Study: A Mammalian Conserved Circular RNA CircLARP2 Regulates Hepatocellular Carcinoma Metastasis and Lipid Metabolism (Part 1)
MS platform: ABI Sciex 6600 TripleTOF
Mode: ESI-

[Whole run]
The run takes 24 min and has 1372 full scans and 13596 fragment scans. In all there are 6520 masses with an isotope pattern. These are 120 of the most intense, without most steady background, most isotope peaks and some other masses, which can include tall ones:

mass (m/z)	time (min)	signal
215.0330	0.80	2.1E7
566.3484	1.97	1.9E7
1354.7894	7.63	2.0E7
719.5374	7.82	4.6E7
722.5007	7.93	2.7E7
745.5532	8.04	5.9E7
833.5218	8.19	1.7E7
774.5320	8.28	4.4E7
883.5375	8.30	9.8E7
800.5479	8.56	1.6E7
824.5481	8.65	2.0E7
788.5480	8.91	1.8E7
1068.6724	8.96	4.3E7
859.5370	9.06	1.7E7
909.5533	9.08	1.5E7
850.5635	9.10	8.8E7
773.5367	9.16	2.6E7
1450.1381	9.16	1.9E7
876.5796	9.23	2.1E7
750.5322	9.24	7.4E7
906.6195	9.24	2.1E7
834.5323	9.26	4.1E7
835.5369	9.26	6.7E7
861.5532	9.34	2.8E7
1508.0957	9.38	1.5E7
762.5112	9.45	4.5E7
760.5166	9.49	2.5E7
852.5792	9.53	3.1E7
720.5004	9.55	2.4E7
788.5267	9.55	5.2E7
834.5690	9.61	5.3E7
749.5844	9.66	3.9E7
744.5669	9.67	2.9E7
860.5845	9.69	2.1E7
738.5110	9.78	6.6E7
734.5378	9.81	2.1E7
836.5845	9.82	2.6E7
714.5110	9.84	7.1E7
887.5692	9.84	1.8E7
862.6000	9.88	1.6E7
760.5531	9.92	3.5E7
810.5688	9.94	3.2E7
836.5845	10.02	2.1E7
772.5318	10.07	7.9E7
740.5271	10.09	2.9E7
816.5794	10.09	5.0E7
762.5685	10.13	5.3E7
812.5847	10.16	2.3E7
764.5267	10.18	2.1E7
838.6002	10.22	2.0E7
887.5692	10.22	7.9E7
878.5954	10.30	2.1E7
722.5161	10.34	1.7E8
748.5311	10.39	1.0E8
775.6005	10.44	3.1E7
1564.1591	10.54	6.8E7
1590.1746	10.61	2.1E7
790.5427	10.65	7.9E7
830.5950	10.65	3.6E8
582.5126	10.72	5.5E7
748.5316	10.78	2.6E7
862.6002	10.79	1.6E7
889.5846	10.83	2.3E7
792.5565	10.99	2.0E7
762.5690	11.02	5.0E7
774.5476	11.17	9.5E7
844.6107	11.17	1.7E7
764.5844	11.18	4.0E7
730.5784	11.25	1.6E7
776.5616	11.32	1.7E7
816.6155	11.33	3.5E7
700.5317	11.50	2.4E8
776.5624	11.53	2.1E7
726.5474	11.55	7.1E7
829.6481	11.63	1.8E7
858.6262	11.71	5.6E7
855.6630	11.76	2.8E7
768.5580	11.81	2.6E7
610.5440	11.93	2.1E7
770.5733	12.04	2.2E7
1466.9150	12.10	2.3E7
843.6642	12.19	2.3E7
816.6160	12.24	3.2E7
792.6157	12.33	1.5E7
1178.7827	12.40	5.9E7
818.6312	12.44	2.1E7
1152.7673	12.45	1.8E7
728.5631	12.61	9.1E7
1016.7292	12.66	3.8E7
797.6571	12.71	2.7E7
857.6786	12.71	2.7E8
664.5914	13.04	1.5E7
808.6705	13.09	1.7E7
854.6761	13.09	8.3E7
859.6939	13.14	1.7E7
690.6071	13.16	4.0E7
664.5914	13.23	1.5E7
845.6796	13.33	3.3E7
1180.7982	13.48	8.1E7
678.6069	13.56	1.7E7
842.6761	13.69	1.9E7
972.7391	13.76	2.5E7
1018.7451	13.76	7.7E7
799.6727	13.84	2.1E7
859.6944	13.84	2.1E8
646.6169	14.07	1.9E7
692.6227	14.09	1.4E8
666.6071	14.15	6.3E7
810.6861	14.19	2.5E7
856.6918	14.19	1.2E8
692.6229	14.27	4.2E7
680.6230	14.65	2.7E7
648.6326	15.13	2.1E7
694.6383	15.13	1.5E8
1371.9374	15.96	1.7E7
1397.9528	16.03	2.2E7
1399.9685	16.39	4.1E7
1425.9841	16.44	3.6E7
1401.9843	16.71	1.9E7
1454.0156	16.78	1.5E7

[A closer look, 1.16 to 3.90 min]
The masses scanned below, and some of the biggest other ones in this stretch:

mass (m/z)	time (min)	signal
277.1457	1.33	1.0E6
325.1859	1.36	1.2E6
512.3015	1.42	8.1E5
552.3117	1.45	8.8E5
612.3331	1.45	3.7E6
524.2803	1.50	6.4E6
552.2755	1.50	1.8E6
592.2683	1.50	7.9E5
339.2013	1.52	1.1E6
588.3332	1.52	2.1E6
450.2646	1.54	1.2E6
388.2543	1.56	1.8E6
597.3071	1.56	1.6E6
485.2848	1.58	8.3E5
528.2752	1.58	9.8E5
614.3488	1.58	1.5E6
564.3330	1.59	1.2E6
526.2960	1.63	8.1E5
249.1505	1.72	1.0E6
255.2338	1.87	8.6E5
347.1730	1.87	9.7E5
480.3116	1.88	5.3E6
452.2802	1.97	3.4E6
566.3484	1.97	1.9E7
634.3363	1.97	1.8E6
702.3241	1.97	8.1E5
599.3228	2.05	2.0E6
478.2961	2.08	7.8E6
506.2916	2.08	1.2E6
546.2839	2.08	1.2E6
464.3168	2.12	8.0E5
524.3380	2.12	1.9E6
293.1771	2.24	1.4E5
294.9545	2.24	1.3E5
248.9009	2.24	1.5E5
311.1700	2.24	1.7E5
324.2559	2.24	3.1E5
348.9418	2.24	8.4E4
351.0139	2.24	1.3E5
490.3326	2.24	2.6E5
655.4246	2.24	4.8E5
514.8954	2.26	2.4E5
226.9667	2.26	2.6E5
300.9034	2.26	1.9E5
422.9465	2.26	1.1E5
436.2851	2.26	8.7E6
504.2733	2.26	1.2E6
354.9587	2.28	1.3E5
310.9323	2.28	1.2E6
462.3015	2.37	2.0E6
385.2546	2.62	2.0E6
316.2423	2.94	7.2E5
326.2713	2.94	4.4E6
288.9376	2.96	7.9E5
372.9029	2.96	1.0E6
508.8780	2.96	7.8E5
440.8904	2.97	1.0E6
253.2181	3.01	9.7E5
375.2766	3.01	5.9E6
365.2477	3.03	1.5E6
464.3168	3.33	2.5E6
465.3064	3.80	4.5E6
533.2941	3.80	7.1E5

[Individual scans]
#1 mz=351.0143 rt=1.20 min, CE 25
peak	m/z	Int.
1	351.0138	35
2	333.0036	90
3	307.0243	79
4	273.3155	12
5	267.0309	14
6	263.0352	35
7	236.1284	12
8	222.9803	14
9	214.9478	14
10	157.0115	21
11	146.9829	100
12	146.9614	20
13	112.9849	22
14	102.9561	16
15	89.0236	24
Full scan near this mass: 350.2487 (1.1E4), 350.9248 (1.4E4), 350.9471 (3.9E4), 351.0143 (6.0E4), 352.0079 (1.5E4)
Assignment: Ion formula probably C16H8NaO8-. This ion alone may not settle the call.

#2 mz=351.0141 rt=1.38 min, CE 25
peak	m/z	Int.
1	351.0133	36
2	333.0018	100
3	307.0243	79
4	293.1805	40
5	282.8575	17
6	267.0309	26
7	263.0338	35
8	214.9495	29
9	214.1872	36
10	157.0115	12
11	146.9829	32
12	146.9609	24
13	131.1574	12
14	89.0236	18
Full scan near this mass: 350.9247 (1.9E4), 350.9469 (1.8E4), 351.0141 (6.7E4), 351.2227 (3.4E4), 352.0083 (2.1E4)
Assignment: Likely formula C16H10O8 ([M+Na-2H]-, ion C16H8NaO8-). (p = 0.88) Class: Carboxylic acids and derivatives. This ion alone may not settle the call. The spectrum may be mixed.
Peak formulas, by exact mass: m/z 263.0338 C14H8NaO4-; m/z 307.0243 C15H8NaO6-; m/z 351.0133 C16H8NaO8- precursor

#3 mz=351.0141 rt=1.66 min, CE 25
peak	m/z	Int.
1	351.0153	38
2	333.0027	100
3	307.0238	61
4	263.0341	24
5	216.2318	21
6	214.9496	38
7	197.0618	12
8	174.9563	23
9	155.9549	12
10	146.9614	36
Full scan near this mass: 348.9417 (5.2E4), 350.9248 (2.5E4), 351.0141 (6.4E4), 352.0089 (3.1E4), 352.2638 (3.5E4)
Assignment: Likely formula C16H10O8 ([M+Na-2H]-, ion C16H8NaO8-). (p = 0.87). Class: Carboxylic acids and derivatives. This ion alone may not settle the call.
Peak formulas, by exact mass: m/z 263.0341 C14H8NaO4-; m/z 307.0238 C15H8NaO6-; m/z 351.0153 C16H8NaO8- precursor

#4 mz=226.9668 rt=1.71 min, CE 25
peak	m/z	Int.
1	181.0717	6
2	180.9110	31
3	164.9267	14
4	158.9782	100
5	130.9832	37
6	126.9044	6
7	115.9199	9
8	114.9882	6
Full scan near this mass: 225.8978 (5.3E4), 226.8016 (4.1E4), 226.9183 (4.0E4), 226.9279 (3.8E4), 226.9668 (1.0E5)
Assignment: Likely inorganic or metal-containing ion. (p = 0.80) The spectrum may be mixed.

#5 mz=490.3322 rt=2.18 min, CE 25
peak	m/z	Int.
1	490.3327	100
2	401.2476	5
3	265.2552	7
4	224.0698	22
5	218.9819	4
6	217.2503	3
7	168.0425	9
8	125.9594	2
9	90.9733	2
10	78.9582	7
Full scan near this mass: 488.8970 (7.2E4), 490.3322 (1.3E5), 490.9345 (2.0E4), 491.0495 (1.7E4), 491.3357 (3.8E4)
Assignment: Ion formula probably C25H49NO6P-. This ion alone may not settle the call. (p = 0.82).
Peak formulas, by exact mass: m/z 224.0698 C7H15NO5P-; m/z 265.2552 C18H33O-; m/z 401.2476 C21H38O5P-; m/z 490.3327 C25H49NO6P- precursor

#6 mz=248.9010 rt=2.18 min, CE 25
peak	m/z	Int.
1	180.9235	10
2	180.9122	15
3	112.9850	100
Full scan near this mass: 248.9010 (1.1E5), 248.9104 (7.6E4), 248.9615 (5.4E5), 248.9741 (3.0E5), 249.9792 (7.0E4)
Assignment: Likely inorganic or metal-containing ion. (p = 0.80) The spectrum may be mixed.

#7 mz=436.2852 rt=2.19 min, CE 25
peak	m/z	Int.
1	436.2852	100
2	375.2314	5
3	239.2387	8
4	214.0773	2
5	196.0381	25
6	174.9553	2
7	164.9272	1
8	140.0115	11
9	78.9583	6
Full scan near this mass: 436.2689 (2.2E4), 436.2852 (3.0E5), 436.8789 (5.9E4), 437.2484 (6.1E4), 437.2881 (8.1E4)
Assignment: Ion formula C21H43NO6P-; adduct and structure open. (p = 0.99). Class: Glycerophospholipids.
Peak formulas, by exact mass: m/z 140.0115 C2H7NO4P-; m/z 196.0381 C5H11NO5P-; m/z 239.2387 C16H31O-; m/z 375.2314 C19H36O5P-; m/z 436.2852 C21H43NO6P- precursor

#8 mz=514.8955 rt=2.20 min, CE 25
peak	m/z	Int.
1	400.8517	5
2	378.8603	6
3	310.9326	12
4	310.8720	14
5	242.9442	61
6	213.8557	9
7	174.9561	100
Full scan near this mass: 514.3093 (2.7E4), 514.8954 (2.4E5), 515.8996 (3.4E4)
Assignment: Likely inorganic or metal-containing ion. (p = 0.80)

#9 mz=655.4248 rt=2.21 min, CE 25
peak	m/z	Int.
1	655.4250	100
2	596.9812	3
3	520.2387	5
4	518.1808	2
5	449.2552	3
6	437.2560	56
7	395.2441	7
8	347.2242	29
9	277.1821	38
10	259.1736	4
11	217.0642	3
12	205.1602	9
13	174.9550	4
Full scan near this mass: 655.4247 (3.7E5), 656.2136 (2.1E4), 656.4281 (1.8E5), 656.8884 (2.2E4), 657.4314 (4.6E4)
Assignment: Tentatively CC(C)(C)c1cc(CCC(=O)OCC(CO)(CO)COC(=O)CCc2cc(C(C)(C)C)c(O)c(C(C)(C)C)c2)cc(C(C)(C)C)c1O (C39H60O8, [M-H]-). (p = 0.64). Class: Benzene and substituted derivatives.
Peak formulas, by exact mass: m/z 205.1602 C14H21O-; m/z 277.1821 C17H25O3-; m/z 347.2242 C21H31O4-; m/z 395.2441 C22H35O6-; m/z 437.2560 C24H37O7-; m/z 449.2552 C25H37O7-; m/z 655.4250 C39H59O8- precursor
Ranked candidates for C39H60O8 [M-H]-: CC(C)(C)c1cc(CCC(=O)OCC(CO)(CO)COC(=O)CCc2cc(C(C)(C)C)c(O)c(C(C)(C)C)c2)cc(C(C)(C)C)c1O: 64%; none of these: 36%

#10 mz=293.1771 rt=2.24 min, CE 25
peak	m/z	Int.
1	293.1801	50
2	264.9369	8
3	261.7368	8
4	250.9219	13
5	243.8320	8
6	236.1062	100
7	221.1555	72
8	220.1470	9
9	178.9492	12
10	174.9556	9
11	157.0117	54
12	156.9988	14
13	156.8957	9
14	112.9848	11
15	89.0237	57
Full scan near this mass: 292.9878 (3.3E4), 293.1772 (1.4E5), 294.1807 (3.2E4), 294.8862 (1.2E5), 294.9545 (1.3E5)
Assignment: Likely formula C17H26O4 ([M-H]-, ion C17H25O4-). (p = 0.95).
Peak formulas, by exact mass: m/z 221.1555 C14H21O2-; m/z 236.1062 C13H16O4-•; m/z 293.1801 C17H25O4- precursor

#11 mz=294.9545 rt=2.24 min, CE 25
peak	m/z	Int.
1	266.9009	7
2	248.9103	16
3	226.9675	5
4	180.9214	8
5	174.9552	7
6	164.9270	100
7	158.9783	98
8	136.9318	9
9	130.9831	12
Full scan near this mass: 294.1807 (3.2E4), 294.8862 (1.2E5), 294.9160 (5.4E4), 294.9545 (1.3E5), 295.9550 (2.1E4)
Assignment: Likely inorganic or metal-containing ion. (p = 0.80) The spectrum may be mixed.

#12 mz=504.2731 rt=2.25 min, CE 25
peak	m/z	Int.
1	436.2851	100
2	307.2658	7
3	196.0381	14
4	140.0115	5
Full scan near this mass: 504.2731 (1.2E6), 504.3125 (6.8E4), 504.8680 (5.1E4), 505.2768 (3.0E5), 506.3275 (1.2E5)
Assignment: Likely the lipid LPE O-16:1 (C21H44NO6P, [M-H+HCOONa]-). This ion alone may not settle the call. (p = 0.86).
Peak formulas, by exact mass: m/z 307.2658 C20H35O2-; m/z 436.2851 C21H43NO6P-

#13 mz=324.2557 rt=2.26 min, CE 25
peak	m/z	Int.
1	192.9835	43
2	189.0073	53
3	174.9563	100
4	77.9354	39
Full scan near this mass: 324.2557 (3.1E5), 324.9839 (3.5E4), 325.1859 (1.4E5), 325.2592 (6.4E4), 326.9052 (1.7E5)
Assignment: Ion formula probably C19H34NO3-. Some main peaks are unassigned, so the spectrum may be mixed.

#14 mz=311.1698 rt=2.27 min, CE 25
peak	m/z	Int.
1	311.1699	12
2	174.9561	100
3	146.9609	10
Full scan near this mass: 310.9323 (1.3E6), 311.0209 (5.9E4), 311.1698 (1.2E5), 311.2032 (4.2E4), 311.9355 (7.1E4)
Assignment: Ion formula probably C17H27O3S-. The call may need more than this one scan. Some main peaks are unassigned, so the spectrum may be mixed. The spectrum may be mixed.

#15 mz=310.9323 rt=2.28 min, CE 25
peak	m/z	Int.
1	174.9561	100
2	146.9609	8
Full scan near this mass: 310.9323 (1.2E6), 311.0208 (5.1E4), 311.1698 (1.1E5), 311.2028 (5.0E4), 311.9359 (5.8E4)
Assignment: Likely inorganic or metal-containing ion. (p = 0.80)

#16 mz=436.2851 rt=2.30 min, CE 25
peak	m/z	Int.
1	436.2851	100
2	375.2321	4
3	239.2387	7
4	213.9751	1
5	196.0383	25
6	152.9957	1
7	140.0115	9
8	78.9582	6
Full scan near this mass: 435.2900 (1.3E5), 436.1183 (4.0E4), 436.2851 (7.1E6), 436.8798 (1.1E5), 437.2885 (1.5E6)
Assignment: Comes out with scan 12, and the two masses fit one molecule, C21H44NO6P, as [M-H+HCOONa]- there and [M-H]- here. So this ion is probably C21H43NO6P-.
Peak formulas, by exact mass: m/z 140.0115 C2H7NO4P-; m/z 152.9957 C3H6O5P-; m/z 196.0383 C5H11NO5P-; m/z 239.2387 C16H31O-; m/z 375.2321 C19H36O5P-; m/z 436.2851 C21H43NO6P- precursor

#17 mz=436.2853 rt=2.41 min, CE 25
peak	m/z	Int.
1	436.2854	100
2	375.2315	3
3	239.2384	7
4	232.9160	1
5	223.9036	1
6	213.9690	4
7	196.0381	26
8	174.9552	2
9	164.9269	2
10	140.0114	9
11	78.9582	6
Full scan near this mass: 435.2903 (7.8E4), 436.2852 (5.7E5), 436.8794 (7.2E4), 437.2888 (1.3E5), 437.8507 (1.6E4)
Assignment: Elutes with scan 12, and the two masses fit one molecule, C21H44NO6P, as [M-H+HCOONa]- there and [M-H]- here. So this ion is probably C21H43NO6P-.
Peak formulas, by exact mass: m/z 140.0114 C2H7NO4P-; m/z 196.0381 C5H11NO5P-; m/z 239.2384 C16H31O-; m/z 375.2315 C19H36O5P-; m/z 436.2854 C21H43NO6P- precursor

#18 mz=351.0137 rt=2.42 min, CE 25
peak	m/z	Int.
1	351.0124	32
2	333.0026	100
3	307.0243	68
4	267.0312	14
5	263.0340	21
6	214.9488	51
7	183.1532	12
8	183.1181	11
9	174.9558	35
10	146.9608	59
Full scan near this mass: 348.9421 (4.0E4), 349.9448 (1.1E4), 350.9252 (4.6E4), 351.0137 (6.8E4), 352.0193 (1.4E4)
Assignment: Likely formula C16H10O8 ([M+Na-2H]-, ion C16H8NaO8-). (p = 0.89). Class: Carboxylic acids and derivatives. This ion alone may not settle the call.
Peak formulas, by exact mass: m/z 263.0340 C14H8NaO4-; m/z 307.0243 C15H8NaO6-; m/z 351.0124 C16H8NaO8- precursor

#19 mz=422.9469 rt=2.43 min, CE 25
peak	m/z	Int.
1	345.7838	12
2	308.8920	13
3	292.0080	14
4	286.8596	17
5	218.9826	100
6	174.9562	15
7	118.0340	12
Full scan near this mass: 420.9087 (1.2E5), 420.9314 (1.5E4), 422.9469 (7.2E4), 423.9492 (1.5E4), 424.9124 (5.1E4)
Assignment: Likely inorganic or metal-containing ion. (p = 0.80)

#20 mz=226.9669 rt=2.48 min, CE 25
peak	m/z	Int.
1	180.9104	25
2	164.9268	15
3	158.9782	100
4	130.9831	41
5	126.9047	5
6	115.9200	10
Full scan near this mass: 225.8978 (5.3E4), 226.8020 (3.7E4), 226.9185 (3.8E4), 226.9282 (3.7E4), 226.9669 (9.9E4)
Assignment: Likely inorganic or metal-containing ion. (p = 0.80) The spectrum may be mixed.

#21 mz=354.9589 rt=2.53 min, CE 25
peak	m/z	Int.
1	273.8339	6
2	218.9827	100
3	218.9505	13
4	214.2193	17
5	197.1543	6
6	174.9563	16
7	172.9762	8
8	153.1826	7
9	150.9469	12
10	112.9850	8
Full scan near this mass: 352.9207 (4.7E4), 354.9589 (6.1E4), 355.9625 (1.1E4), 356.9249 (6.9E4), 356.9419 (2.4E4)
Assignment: Likely inorganic or metal-containing ion. (p = 0.80)

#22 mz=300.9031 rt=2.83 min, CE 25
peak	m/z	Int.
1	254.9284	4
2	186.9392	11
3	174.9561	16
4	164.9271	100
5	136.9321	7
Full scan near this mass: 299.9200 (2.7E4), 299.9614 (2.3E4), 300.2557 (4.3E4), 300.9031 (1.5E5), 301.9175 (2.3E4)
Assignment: Likely inorganic or metal-containing ion. (p = 0.80)

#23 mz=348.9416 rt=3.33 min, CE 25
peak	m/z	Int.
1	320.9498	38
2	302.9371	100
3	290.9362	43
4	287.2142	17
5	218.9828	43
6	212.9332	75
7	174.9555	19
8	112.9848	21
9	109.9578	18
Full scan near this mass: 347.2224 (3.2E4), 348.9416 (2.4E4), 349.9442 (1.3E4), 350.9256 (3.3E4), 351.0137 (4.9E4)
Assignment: Likely inorganic or metal-containing ion. (p = 0.80)

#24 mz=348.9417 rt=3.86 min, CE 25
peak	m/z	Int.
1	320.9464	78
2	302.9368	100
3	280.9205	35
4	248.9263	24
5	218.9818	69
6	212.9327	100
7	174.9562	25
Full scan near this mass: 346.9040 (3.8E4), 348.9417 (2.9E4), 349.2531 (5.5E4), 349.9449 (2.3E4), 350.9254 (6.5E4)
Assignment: Likely inorganic or metal-containing ion. (p = 0.80) The spectrum may be mixed.

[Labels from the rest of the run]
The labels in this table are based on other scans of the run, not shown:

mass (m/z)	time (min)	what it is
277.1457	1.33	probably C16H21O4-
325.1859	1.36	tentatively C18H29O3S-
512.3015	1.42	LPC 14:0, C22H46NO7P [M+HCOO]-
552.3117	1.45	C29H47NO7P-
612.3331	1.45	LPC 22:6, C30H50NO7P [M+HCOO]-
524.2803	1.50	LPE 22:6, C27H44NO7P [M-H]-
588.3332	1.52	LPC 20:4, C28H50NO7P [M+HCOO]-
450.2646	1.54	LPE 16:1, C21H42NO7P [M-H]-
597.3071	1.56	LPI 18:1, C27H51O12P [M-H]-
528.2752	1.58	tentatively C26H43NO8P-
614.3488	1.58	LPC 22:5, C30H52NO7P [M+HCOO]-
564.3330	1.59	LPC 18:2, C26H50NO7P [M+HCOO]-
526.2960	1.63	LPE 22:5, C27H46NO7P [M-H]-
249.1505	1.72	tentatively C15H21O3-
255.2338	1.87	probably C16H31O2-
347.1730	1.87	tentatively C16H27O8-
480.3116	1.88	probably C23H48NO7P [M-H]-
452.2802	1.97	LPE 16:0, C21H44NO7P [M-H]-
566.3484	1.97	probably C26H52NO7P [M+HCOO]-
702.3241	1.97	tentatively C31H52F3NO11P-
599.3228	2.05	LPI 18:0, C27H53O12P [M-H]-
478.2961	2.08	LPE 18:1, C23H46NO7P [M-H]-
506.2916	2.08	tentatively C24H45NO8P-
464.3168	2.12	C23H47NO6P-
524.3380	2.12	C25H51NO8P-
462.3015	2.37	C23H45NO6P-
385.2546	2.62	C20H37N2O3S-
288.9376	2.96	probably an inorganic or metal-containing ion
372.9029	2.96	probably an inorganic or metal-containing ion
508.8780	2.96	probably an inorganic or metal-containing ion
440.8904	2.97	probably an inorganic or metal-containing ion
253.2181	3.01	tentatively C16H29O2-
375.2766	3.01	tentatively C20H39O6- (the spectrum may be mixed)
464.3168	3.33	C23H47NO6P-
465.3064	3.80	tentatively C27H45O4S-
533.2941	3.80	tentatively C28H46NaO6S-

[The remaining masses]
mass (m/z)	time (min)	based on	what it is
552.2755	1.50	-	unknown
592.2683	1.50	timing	probably [M-H+HCOONa]- of the molecule that gives 524.2803 (LPE 22:6)
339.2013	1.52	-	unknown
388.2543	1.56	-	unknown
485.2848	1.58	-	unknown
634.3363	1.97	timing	probably [M+HCOO+HCOONa]- of the molecule that gives 566.3484 (C26H52NO7P)
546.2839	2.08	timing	probably [M-H+HCOONa]- of the molecule that gives 478.2961 (LPE 18:1)
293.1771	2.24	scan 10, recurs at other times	probably C17H26O4 [M-H]- (perhaps background, or a peak's tail)
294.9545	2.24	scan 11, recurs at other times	probably an inorganic or metal-containing ion (perhaps background, or a peak's tail)
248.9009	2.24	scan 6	probably an inorganic or metal-containing ion
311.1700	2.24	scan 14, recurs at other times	tentatively C17H27O3S- (the spectrum may be mixed) (perhaps background, or a peak's tail)
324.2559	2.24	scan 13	tentatively C19H34NO3- (the spectrum may be mixed)
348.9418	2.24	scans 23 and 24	probably an inorganic or metal-containing ion
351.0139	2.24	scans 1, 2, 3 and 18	probably C16H10O8 [M+Na-2H]- (the spectrum may be mixed)
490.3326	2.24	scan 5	tentatively C25H49NO6P-
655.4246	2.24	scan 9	tentatively CC(C)(C)c1cc(CCC(=O)OCC(CO)(CO)COC(=O)CCc2cc(C(C)(C)C)c(O)c(C(C)(C)C)c2)cc(C(C)(C)C)c1O, C39H60O8 [M-H]-, usually a lab contaminant
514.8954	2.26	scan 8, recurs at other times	probably an inorganic or metal-containing ion (perhaps background, or a peak's tail)
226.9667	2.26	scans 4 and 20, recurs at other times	probably an inorganic or metal-containing ion (perhaps background, or a peak's tail)
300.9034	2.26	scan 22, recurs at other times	probably an inorganic or metal-containing ion (perhaps background, or a peak's tail)
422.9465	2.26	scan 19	probably an inorganic or metal-containing ion
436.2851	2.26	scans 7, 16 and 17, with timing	probably [M-H]- of the molecule that gives 504.2733 (likely LPE O-16:1)
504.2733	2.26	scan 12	likely LPE O-16:1, C21H44NO6P [M-H+HCOONa]-
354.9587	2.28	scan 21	probably an inorganic or metal-containing ion
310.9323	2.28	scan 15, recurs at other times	probably an inorganic or metal-containing ion (perhaps background, or a peak's tail)
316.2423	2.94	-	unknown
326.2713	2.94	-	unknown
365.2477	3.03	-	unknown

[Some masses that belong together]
- At 1.50 min, 2 masses probably come from one molecule, LPE 22:6 (C27H44NO7P): 524.2803 [M-H]- and 592.2683 [M-H+HCOONa]-.
- At 1.97 min, 2 masses probably come from one molecule, C26H52NO7P: 566.3484 [M+HCOO]- and 634.3363 [M+HCOO+HCOONa]-.
- At 2.08 min, 2 masses probably come from one molecule, LPE 18:1 (C23H46NO7P): 478.2961 [M-H]- and 546.2839 [M-H+HCOONa]-.
- At 2.26 min, 2 masses probably come from one molecule, likely LPE O-16:1 (C21H44NO6P): 504.2733 [M-H+HCOONa]- and 436.2851 [M-H]-.